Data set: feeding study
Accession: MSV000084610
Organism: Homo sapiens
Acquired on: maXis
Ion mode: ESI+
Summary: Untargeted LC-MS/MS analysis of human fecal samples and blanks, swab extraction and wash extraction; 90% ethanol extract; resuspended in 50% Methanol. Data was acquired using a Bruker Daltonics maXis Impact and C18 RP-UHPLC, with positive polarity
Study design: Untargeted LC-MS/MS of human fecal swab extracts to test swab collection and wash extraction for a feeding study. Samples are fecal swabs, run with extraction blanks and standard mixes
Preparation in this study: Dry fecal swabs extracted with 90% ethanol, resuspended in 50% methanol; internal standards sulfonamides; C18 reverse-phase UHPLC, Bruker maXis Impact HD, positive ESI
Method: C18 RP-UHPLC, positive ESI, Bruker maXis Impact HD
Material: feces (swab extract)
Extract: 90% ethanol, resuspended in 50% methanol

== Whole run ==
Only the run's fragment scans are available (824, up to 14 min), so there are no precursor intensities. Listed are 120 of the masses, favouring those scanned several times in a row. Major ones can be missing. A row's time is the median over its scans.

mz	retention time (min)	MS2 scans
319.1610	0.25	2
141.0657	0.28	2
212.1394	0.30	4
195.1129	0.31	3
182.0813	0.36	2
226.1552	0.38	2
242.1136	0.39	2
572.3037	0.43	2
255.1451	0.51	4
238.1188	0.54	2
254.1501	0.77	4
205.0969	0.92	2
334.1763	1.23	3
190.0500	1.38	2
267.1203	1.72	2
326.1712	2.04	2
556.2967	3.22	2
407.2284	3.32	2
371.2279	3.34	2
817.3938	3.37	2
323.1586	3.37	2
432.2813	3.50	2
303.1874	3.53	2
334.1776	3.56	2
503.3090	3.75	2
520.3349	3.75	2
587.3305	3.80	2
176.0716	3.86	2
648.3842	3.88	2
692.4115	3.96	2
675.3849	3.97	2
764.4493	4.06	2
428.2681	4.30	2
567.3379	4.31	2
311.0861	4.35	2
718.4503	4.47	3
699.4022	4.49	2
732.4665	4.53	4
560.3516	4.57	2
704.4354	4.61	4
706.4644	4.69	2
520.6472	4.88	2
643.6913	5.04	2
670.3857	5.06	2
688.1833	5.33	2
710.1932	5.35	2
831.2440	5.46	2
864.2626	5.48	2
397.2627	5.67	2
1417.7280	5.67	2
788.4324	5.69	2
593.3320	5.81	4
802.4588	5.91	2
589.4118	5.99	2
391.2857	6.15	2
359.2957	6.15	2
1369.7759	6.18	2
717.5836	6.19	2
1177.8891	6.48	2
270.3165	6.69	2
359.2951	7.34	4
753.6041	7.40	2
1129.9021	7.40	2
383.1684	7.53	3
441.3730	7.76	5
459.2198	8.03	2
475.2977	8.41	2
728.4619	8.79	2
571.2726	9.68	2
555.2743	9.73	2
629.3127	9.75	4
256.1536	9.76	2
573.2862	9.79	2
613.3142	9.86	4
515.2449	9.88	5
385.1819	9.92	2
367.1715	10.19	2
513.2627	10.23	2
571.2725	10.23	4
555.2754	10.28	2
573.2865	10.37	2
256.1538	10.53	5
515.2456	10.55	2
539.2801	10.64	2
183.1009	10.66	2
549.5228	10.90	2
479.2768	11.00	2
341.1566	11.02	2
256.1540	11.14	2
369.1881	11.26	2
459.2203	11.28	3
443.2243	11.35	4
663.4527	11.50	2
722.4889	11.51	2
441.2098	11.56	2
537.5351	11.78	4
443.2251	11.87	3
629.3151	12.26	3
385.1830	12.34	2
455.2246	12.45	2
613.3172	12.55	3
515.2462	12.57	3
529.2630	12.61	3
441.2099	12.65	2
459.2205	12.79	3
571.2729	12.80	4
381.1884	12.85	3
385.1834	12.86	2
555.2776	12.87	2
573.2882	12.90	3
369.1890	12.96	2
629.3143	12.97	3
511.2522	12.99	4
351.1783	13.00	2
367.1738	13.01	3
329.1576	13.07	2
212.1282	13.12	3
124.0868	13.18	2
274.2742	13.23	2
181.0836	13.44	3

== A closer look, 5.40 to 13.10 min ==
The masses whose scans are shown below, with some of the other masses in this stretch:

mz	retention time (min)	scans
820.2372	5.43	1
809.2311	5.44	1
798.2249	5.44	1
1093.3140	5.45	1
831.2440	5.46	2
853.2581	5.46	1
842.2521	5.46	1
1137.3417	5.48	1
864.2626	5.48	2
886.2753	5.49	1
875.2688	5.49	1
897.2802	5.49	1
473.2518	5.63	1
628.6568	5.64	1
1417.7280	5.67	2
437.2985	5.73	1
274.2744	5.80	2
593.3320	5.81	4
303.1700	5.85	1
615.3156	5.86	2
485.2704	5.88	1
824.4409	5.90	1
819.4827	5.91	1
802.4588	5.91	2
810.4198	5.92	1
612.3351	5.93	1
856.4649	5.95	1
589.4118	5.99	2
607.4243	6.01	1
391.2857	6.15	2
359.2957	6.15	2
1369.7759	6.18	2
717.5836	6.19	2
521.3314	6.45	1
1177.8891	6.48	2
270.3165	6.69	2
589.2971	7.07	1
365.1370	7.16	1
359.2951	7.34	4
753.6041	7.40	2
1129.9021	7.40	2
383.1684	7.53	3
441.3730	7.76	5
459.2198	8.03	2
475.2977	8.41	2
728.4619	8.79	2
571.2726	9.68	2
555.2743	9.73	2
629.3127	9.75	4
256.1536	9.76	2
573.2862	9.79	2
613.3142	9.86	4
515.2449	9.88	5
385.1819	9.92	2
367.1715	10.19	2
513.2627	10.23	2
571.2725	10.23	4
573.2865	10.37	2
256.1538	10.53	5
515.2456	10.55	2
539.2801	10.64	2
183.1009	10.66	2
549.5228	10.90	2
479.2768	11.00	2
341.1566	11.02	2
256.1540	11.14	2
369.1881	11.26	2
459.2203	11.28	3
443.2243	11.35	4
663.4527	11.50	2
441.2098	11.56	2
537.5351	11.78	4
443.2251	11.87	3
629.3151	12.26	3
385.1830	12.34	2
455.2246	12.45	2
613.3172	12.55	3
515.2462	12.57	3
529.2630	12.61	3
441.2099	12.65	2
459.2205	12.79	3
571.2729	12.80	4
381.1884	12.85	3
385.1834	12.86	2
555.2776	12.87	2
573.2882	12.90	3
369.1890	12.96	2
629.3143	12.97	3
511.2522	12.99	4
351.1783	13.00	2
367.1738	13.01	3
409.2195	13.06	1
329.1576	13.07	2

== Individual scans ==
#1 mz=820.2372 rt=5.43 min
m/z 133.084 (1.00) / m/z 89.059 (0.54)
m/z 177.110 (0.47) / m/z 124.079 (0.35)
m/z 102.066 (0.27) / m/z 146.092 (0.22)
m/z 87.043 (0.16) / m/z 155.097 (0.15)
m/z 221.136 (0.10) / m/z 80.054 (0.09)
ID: Low-mass fragments fit 146.092 C5H12N3O2+, 89.059 C4H9O2+, 87.043 C4H7O2+. Possible markers: 89.059 (polyethylene glycol unit).

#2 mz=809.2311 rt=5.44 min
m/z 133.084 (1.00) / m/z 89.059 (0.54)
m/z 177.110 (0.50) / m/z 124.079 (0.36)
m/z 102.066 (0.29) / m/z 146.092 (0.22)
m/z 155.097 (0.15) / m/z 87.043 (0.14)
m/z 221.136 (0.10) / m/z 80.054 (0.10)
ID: Low-mass fragments fit 89.059 C4H9O2+, 87.043 C4H7O2+. Possible markers: 89.059 (polyethylene glycol unit).

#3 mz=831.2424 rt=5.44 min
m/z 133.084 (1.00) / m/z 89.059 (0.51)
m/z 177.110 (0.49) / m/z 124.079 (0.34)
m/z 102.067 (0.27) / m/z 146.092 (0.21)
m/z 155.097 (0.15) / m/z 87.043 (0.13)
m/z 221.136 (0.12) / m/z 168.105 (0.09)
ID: Low-mass fragments fit 146.092 C5H12N3O2+, 89.059 C4H9O2+, 87.043 C4H7O2+. Possible markers: 89.059 (polyethylene glycol unit).

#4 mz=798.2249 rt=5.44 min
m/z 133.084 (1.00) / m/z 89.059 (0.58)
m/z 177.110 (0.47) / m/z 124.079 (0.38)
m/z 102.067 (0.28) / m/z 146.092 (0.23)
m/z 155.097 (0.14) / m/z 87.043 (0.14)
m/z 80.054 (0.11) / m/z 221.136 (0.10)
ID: Low-mass fragments fit 146.092 C5H12N3O2+, 89.059 C4H9O2+, 87.043 C4H7O2+. Possible markers: 89.059 (polyethylene glycol unit).

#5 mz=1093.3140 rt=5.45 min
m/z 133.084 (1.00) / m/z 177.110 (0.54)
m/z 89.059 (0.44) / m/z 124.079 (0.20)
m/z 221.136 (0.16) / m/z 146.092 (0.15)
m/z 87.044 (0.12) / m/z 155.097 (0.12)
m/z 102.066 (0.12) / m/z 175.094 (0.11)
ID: Low-mass fragments fit 146.092 C5H12N3O2+, 89.059 C4H9O2+, 87.044 C4H7O2+. Possible markers: 89.059 (polyethylene glycol unit).

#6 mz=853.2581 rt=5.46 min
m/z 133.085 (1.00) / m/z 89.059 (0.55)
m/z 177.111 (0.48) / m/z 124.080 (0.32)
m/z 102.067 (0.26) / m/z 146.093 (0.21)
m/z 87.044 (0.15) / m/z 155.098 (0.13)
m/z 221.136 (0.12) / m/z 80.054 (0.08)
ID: Low-mass fragments fit 89.059 C4H9O2+, 87.044 C4H7O2+. Possible markers: 89.059 (polyethylene glycol unit).

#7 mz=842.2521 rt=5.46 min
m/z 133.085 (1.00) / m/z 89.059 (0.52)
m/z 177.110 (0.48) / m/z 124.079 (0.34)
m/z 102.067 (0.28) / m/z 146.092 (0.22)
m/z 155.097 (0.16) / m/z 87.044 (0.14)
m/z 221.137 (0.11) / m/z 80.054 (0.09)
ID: Low-mass fragments fit 89.059 C4H9O2+, 87.044 C4H7O2+. Possible markers: 89.059 (polyethylene glycol unit).

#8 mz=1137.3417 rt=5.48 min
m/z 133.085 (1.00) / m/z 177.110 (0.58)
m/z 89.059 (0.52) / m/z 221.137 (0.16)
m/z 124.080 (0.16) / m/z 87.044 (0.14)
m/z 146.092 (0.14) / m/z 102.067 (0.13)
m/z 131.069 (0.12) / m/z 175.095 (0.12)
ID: Low-mass fragments fit 89.059 C4H9O2+, 87.044 C4H7O2+. Possible markers: 89.059 (polyethylene glycol unit).

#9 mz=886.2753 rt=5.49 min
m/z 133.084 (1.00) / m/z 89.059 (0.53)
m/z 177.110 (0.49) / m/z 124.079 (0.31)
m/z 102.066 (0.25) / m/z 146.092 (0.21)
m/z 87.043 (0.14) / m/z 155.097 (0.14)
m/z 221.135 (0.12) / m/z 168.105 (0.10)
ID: Low-mass fragments fit 146.092 C5H12N3O2+, 89.059 C4H9O2+, 87.043 C4H7O2+. Possible markers: 89.059 (polyethylene glycol unit).

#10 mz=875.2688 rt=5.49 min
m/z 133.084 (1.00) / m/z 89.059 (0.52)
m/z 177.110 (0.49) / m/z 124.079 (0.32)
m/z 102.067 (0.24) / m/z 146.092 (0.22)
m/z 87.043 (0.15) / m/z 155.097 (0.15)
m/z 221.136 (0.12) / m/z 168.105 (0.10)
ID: Low-mass fragments fit 146.092 C5H12N3O2+, 89.059 C4H9O2+, 87.043 C4H7O2+. Possible markers: 89.059 (polyethylene glycol unit).

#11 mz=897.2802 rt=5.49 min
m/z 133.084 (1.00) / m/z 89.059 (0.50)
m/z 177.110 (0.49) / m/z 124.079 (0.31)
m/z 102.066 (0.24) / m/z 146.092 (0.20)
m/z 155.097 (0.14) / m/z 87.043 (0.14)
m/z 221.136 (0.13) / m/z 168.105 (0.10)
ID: Low-mass fragments fit 146.092 C5H12N3O2+, 89.059 C4H9O2+, 87.043 C4H7O2+. Possible markers: 89.059 (polyethylene glycol unit).

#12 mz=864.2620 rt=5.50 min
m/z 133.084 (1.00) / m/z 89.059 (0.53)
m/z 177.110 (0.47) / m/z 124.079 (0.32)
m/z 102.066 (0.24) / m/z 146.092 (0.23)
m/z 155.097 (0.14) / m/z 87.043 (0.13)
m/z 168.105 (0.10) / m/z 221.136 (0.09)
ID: Low-mass fragments fit 146.092 C5H12N3O2+, 89.059 C4H9O2+, 87.043 C4H7O2+. Possible markers: 89.059 (polyethylene glycol unit).

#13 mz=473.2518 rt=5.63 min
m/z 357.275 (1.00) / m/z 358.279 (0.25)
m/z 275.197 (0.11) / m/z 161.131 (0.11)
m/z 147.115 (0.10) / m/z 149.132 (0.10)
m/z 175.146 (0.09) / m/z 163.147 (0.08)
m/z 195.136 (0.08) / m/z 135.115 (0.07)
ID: Candidate ion formulas, none certain: C25H38NaO7+, score 0.14.

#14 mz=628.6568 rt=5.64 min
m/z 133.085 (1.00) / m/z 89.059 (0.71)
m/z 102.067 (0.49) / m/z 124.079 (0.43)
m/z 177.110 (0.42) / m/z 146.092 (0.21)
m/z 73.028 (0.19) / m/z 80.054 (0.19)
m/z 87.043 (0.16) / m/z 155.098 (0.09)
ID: Low-mass fragments fit 89.059 C4H9O2+, 87.043 C4H7O2+, 73.028 C3H5O2+. Possible markers: 89.059 (polyethylene glycol unit).

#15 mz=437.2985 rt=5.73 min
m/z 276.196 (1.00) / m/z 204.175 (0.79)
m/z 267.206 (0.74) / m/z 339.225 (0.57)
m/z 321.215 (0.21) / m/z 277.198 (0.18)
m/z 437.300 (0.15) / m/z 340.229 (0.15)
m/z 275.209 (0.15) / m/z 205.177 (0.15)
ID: Best ion formula, uncertain: C24H41N2O5+.
Fragment ions:
204.175 C14H22N+
267.206 C15H27N2O2+ (loss of C9H14O3)
276.196 C17H26NO2+ (loss of C7H15NO3)
437.300 C24H41N2O5+ precursor

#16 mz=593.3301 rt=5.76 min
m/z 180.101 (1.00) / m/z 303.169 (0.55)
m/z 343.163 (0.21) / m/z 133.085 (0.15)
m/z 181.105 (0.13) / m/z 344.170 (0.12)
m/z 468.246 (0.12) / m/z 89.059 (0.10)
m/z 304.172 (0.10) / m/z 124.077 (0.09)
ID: [M+H]+ of C33H44N4O6; best candidate, uncertain: Urobilinogen, CCC1=C(C)C(Cc2[nH]c(Cc3[nH]c(CC4NC(=O)C(C)=C4CC)c(C)c3CCC(=O)O)c(CCC(=O)O)c2C)NC1=O. Class: Tetrapyrroles and derivatives.
Fragment ions:
124.077 C7H10NO+
343.163 C14H23N4O6+
Possible structures for C33H44N4O6 [M+H]+ (probability):
Urobilinogen, CCC1=C(C)C(Cc2[nH]c(Cc3[nH]c(CC4NC(=O)C(C)=C4CC)c(C)c3CCC(=O)O)c(CCC(=O)O)c2C)NC1=O (59%)
CCC1=C(C)C(Cc2[nH]c(Cc3[nH]c(CC4NC(=O)C(CC)=C4C)c(C)c3CCC(=O)O)c(CCC(=O)O)c2C)NC1=O (8%)
none of these (33%)

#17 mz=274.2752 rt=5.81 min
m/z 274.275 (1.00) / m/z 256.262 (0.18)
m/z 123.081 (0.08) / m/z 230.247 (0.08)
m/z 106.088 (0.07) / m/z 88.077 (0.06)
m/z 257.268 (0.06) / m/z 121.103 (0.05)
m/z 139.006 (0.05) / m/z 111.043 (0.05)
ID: The ion is C16H36NO2+.

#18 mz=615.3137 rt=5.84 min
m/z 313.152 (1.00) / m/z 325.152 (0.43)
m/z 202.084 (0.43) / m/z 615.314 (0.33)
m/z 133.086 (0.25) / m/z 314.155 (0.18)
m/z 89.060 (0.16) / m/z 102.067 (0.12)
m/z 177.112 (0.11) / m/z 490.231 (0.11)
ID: Elutes with scan 16, and together they fit one molecule, C33H44N4O6, as [M+H]+ there and [M+Na]+ here. [M+Na]+ of C33H44N4O6; best candidate, uncertain: Urobilinogen, CCC1=C(C)C(Cc2[nH]c(Cc3[nH]c(CC4NC(=O)C(C)=C4CC)c(C)c3CCC(=O)O)c(CCC(=O)O)c2C)NC1=O. Class: Tetrapyrroles and derivatives.
Fragment ions:
102.067 C3H8N3O+
615.314 C33H44N4NaO6+ precursor
Possible structures for C33H44N4O6 [M+Na]+ (probability):
Urobilinogen, CCC1=C(C)C(Cc2[nH]c(Cc3[nH]c(CC4NC(=O)C(C)=C4CC)c(C)c3CCC(=O)O)c(CCC(=O)O)c2C)NC1=O (52%)
CCC1=C(C)C(Cc2[nH]c(Cc3[nH]c(CC4NC(=O)C(CC)=C4C)c(C)c3CCC(=O)O)c(CCC(=O)O)c2C)NC1=O (16%)
none of these (32%)

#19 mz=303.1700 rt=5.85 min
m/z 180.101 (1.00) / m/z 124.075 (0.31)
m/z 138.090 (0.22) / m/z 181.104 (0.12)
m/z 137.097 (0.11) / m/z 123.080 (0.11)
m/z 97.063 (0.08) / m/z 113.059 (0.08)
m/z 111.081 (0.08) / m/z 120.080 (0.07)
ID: Best ion formula, uncertain: C17H23N2O3+. A better scan would help confirm this.
Fragment ions:
111.081 C7H11O+ (loss of C10H12N2O2)
113.059 C6H9O2+ (loss of C11H14N2O)
120.080 C8H10N+ (loss of C9H13NO3)
124.075 C7H10NO+ (loss of C10H13NO2)
137.097 C9H13O+ (loss of C8H10N2O2)
138.090 C8H12NO+ (loss of C9H11NO2)
180.101 C10H14NO2+ (loss of C7H9NO)

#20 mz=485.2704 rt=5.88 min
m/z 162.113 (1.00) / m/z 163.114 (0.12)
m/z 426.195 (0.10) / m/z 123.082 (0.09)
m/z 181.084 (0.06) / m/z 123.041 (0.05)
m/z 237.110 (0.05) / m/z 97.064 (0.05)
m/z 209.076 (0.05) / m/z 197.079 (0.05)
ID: Neutral losses: C3H9N to 426.195.

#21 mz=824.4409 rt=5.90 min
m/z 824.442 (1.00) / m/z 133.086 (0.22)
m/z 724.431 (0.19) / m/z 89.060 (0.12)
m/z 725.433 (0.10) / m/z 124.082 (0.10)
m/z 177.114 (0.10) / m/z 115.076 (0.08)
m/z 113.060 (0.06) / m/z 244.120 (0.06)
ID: C40H67NNaO15+; most likely C40H67NO15 as [M+Na]+. No structure assigned. Another ion of the same compound would help confirm this.
Fragment ions:
89.060 C4H9O2+
113.060 C6H9O2+
115.076 C6H11O2+
133.086 C6H13O3+
244.120 C11H18NO5+
725.433 C35H65O15+ (loss of C5H2NNa)
824.442 C40H67NNaO15+ precursor

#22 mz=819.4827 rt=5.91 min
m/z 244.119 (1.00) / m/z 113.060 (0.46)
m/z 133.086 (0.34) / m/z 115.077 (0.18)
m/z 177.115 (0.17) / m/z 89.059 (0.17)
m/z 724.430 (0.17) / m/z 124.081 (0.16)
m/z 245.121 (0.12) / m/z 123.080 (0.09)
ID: Elutes with scan 21, and together they fit one molecule, C40H67NO15, as [M+Na]+ there and [M+NH4]+ here. Without that clue: Low-mass fragments fit 115.077 C6H11O2+, 89.059 C4H9O2+. Possible markers: 89.059 (polyethylene glycol unit).

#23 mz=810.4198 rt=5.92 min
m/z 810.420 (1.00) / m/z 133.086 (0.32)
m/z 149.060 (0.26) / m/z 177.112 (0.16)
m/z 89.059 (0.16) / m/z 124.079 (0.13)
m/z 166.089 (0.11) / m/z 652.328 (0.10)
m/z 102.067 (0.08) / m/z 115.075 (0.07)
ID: Low-mass fragments fit 89.059 C4H9O2+. Possible markers: 89.059 (polyethylene glycol unit).

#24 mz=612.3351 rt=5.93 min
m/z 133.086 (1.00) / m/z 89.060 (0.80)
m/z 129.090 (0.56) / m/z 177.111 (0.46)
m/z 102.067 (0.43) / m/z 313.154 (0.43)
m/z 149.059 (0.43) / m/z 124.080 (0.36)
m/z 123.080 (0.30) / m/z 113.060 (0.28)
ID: Low-mass fragments fit 89.060 C4H9O2+. Possible markers: 89.060 (polyethylene glycol unit).

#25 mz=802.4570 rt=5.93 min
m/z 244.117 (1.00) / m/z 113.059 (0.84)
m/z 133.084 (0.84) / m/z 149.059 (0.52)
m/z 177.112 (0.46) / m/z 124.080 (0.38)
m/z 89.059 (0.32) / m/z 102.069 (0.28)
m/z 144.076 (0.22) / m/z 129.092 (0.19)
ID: Elutes with scan 21, and the two masses fit one molecule, C40H67NO15, as [M+Na]+ there and [M+H]+ here. So this ion is probably C40H68NO15+.
Fragment ions:
89.059 C4H9O2+
113.059 C6H9O2+
129.092 C7H13O2+
149.059 C9H9O2+
177.112 C8H17O4+
244.117 C11H18NO5+

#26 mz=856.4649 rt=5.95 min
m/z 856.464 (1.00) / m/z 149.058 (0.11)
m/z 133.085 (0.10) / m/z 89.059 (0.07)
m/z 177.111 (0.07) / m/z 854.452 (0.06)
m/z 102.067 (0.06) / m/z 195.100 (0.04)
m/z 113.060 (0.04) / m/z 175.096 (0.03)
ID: Low-mass fragments fit 89.059 C4H9O2+. Possible markers: 89.059 (polyethylene glycol unit).

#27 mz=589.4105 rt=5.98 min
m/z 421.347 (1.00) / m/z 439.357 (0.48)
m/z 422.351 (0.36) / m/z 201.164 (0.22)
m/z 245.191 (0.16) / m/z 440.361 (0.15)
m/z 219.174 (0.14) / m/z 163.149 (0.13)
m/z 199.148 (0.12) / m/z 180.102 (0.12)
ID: C35H57O7+; most likely C35H56O7 as [M+H]+. No structure assigned.
Fragment ions:
163.149 C12H19+
199.148 C15H19+
201.164 C15H21+
219.174 C15H23O+
245.191 C17H25O+
421.347 C30H45O+ (loss of C5H12O6)
439.357 C30H47O2+ (loss of C5H10O5)

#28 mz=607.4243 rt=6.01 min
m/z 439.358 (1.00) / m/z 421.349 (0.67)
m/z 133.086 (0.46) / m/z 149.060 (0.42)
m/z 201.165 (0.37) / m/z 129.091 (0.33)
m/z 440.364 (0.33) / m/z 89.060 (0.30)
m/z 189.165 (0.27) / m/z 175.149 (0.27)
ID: C35H59O8+; most likely C35H58O8 as [M+H]+. No structure assigned. Class: Prenol lipids. A better scan would help confirm this.
Fragment ions:
129.091 C7H13O2+
149.060 C9H9O2+
175.149 C13H19+
189.165 C14H21+
201.165 C15H21+
439.358 C30H47O2+ (loss of C5H12O6)
Possible structures for C35H58O8 [M+H]+ (probability):
CC1(C)CC2C3=CCC4C5(C)CCC(O)C(C)(CO)C5CCC4(C)C3(C)CCC2(C)C(OC2OCC(O)C(O)C2O)C1O (11%)
CC1(C)CC2C3=CCC4C5(C)CCC(O)C(C)(CO)C5CCC4(C)C3(C)CCC2(C)C(O)C1OC1OCC(O)C(O)C1O (4%)
none of these (85%)

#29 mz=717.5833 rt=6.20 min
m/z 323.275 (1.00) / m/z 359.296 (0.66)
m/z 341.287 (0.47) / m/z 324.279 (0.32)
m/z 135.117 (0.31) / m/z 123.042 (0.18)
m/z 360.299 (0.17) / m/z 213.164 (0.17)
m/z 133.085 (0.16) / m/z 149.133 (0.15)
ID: Possibly a dimer of the ion at 359.296. Low-mass fragments fit 149.133 C11H17+, 135.117 C10H15+.

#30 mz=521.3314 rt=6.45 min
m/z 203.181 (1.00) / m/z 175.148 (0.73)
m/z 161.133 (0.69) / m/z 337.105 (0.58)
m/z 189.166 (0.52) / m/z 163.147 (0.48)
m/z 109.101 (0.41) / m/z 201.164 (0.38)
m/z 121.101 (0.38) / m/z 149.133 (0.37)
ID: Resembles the [M+H]+ spectrum of Soyaspongenol C (CC1(C)C=CC2(C)CCC3(C)C(=CCC4C5(C)CCC(O)C(C)(CO)C5CCC43C)C2C1, m/z 441.3727); the precursor differs by +O3S. 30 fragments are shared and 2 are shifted. Likely C30H48O5S, observed as [M+H]+. The scaffold is a hypothesis.
Fragment ions:
109.101 C8H13+
121.101 C9H13+
149.133 C11H17+
161.133 C12H17+
175.148 C13H19+
189.166 C14H21+
201.164 C15H21+
203.181 C15H23+

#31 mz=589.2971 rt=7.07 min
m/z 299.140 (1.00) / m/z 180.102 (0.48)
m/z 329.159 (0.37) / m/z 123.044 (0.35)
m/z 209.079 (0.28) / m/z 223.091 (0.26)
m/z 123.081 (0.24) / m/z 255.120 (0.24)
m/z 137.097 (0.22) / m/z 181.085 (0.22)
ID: Unknown.

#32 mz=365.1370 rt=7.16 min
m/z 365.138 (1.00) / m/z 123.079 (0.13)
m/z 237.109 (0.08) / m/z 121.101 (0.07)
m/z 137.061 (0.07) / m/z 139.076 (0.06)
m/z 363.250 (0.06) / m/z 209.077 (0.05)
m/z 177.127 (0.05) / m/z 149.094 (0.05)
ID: Best ion formula, uncertain: C20H22NaO5+.
Fragment ions:
121.101 C9H13+
137.061 C8H9O2+
139.076 C8H11O2+
149.094 C8H14NaO+

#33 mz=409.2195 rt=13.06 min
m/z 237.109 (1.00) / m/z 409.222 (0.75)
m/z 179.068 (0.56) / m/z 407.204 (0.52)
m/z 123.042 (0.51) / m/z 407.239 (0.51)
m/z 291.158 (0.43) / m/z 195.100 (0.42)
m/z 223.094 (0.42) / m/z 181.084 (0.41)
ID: Candidate ion formulas, none certain: C20H34NaO7+, score 0.10.

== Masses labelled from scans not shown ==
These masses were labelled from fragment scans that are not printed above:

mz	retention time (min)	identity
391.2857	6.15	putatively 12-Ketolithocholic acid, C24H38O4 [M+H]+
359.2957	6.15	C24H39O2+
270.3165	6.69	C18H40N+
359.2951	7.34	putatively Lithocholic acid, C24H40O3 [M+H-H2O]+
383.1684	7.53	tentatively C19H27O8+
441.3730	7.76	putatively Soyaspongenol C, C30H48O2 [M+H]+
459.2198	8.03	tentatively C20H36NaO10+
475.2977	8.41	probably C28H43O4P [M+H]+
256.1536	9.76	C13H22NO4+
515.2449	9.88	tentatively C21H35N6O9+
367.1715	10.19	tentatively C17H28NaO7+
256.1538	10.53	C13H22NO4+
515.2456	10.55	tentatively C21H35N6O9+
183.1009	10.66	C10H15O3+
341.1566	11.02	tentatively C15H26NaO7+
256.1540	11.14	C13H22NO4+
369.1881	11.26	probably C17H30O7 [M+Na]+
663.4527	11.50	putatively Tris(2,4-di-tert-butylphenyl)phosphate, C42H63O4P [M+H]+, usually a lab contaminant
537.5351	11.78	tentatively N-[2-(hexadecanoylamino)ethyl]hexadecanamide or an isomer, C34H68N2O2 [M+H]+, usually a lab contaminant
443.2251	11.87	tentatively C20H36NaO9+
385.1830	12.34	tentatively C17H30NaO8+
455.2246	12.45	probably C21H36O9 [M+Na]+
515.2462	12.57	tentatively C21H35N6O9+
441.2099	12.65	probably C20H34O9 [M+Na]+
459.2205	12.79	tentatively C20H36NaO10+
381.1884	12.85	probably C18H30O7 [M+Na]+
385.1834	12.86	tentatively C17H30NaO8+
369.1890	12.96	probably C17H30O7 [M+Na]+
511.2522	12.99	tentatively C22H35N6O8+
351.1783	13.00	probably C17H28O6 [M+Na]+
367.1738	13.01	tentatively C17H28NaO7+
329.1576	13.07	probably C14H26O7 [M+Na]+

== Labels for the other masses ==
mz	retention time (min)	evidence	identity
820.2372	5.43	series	likely a PEG-type polymer or detergent, in a series with steps of C2H4O
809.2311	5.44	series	likely a PEG-type polymer or detergent, in a series with steps of C2H4O
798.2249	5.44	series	likely a PEG-type polymer or detergent, in a series with steps of C2H4O
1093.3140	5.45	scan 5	unlabelled
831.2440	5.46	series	likely a PEG-type polymer or detergent, in a series with steps of C2H4O
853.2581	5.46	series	likely a PEG-type polymer or detergent, in a series with steps of C2H4O
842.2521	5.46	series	likely a PEG-type polymer or detergent, in a series with steps of C2H4O
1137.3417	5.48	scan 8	unlabelled
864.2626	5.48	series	likely a PEG-type polymer or detergent, in a series with steps of C2H4O
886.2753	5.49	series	likely a PEG-type polymer or detergent, in a series with steps of C2H4O
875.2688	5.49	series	likely a PEG-type polymer or detergent, in a series with steps of C2H4O
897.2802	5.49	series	likely a PEG-type polymer or detergent, in a series with steps of C2H4O
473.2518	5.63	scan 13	unlabelled
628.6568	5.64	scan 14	unlabelled
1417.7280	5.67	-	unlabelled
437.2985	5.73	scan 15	tentatively C24H41N2O5+
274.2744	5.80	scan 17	probably C16H36NO2+
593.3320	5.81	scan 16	tentatively Urobilinogen, C33H44N4O6 [M+H]+
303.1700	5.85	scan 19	tentatively C17H23N2O3+
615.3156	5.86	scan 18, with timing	probably [M+Na]+ of the molecule that gives 593.3320 (tentatively Urobilinogen)
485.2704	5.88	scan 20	unlabelled
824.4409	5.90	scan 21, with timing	probably [M+Na]+ of the molecule that gives 802.4588 (C40H67NO15)
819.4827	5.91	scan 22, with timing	probably [M+NH4]+ of the molecule that gives 802.4588 (C40H67NO15)
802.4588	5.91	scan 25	probably C40H67NO15 [M+H]+
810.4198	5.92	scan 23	unlabelled
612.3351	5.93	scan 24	unlabelled
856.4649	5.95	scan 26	unlabelled
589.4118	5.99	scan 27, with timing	probably [M+H-H2O]+ of the molecule that gives 607.4243 (C35H58O8)
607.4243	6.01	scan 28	probably C35H58O8 [M+H]+
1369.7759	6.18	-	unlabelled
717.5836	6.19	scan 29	unlabelled
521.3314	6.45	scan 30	probably C30H48O5S [M+H]+
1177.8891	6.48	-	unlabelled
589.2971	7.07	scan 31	unlabelled
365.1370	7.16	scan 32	tentatively C20H22NaO5+
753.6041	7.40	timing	probably [2M+H]+ of the molecule that gives 359.2951 (putatively Lithocholic acid)
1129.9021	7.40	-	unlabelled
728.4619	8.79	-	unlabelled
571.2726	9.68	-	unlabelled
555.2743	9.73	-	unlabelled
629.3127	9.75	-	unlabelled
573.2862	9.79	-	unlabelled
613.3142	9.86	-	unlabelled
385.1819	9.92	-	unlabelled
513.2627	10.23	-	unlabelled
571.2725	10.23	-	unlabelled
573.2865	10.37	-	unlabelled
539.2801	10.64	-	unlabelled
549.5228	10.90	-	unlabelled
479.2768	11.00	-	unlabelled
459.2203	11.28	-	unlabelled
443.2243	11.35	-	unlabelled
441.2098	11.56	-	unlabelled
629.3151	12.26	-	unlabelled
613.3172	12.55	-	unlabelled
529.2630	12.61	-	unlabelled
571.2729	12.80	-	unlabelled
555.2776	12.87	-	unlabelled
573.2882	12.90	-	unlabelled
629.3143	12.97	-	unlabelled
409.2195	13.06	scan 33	unlabelled

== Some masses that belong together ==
- At 5.81 min, 2 masses probably come from one molecule, tentatively Urobilinogen (C33H44N4O6): 593.3320 [M+H]+ and 615.3156 [M+Na]+.
- At 5.91 min, 3 masses probably come from one molecule, C40H67NO15: 802.4588 [M+H]+, 824.4409 [M+Na]+ and 819.4827 [M+NH4]+.
- At 6.01 min, 2 masses probably come from one molecule, C35H58O8: 607.4243 [M+H]+ and 589.4118 [M+H-H2O]+.
- At 7.34 min, 2 masses probably come from one molecule, putatively Lithocholic acid (C24H40O3): 359.2951 [M+H-H2O]+ and 753.6041 [2M+H]+.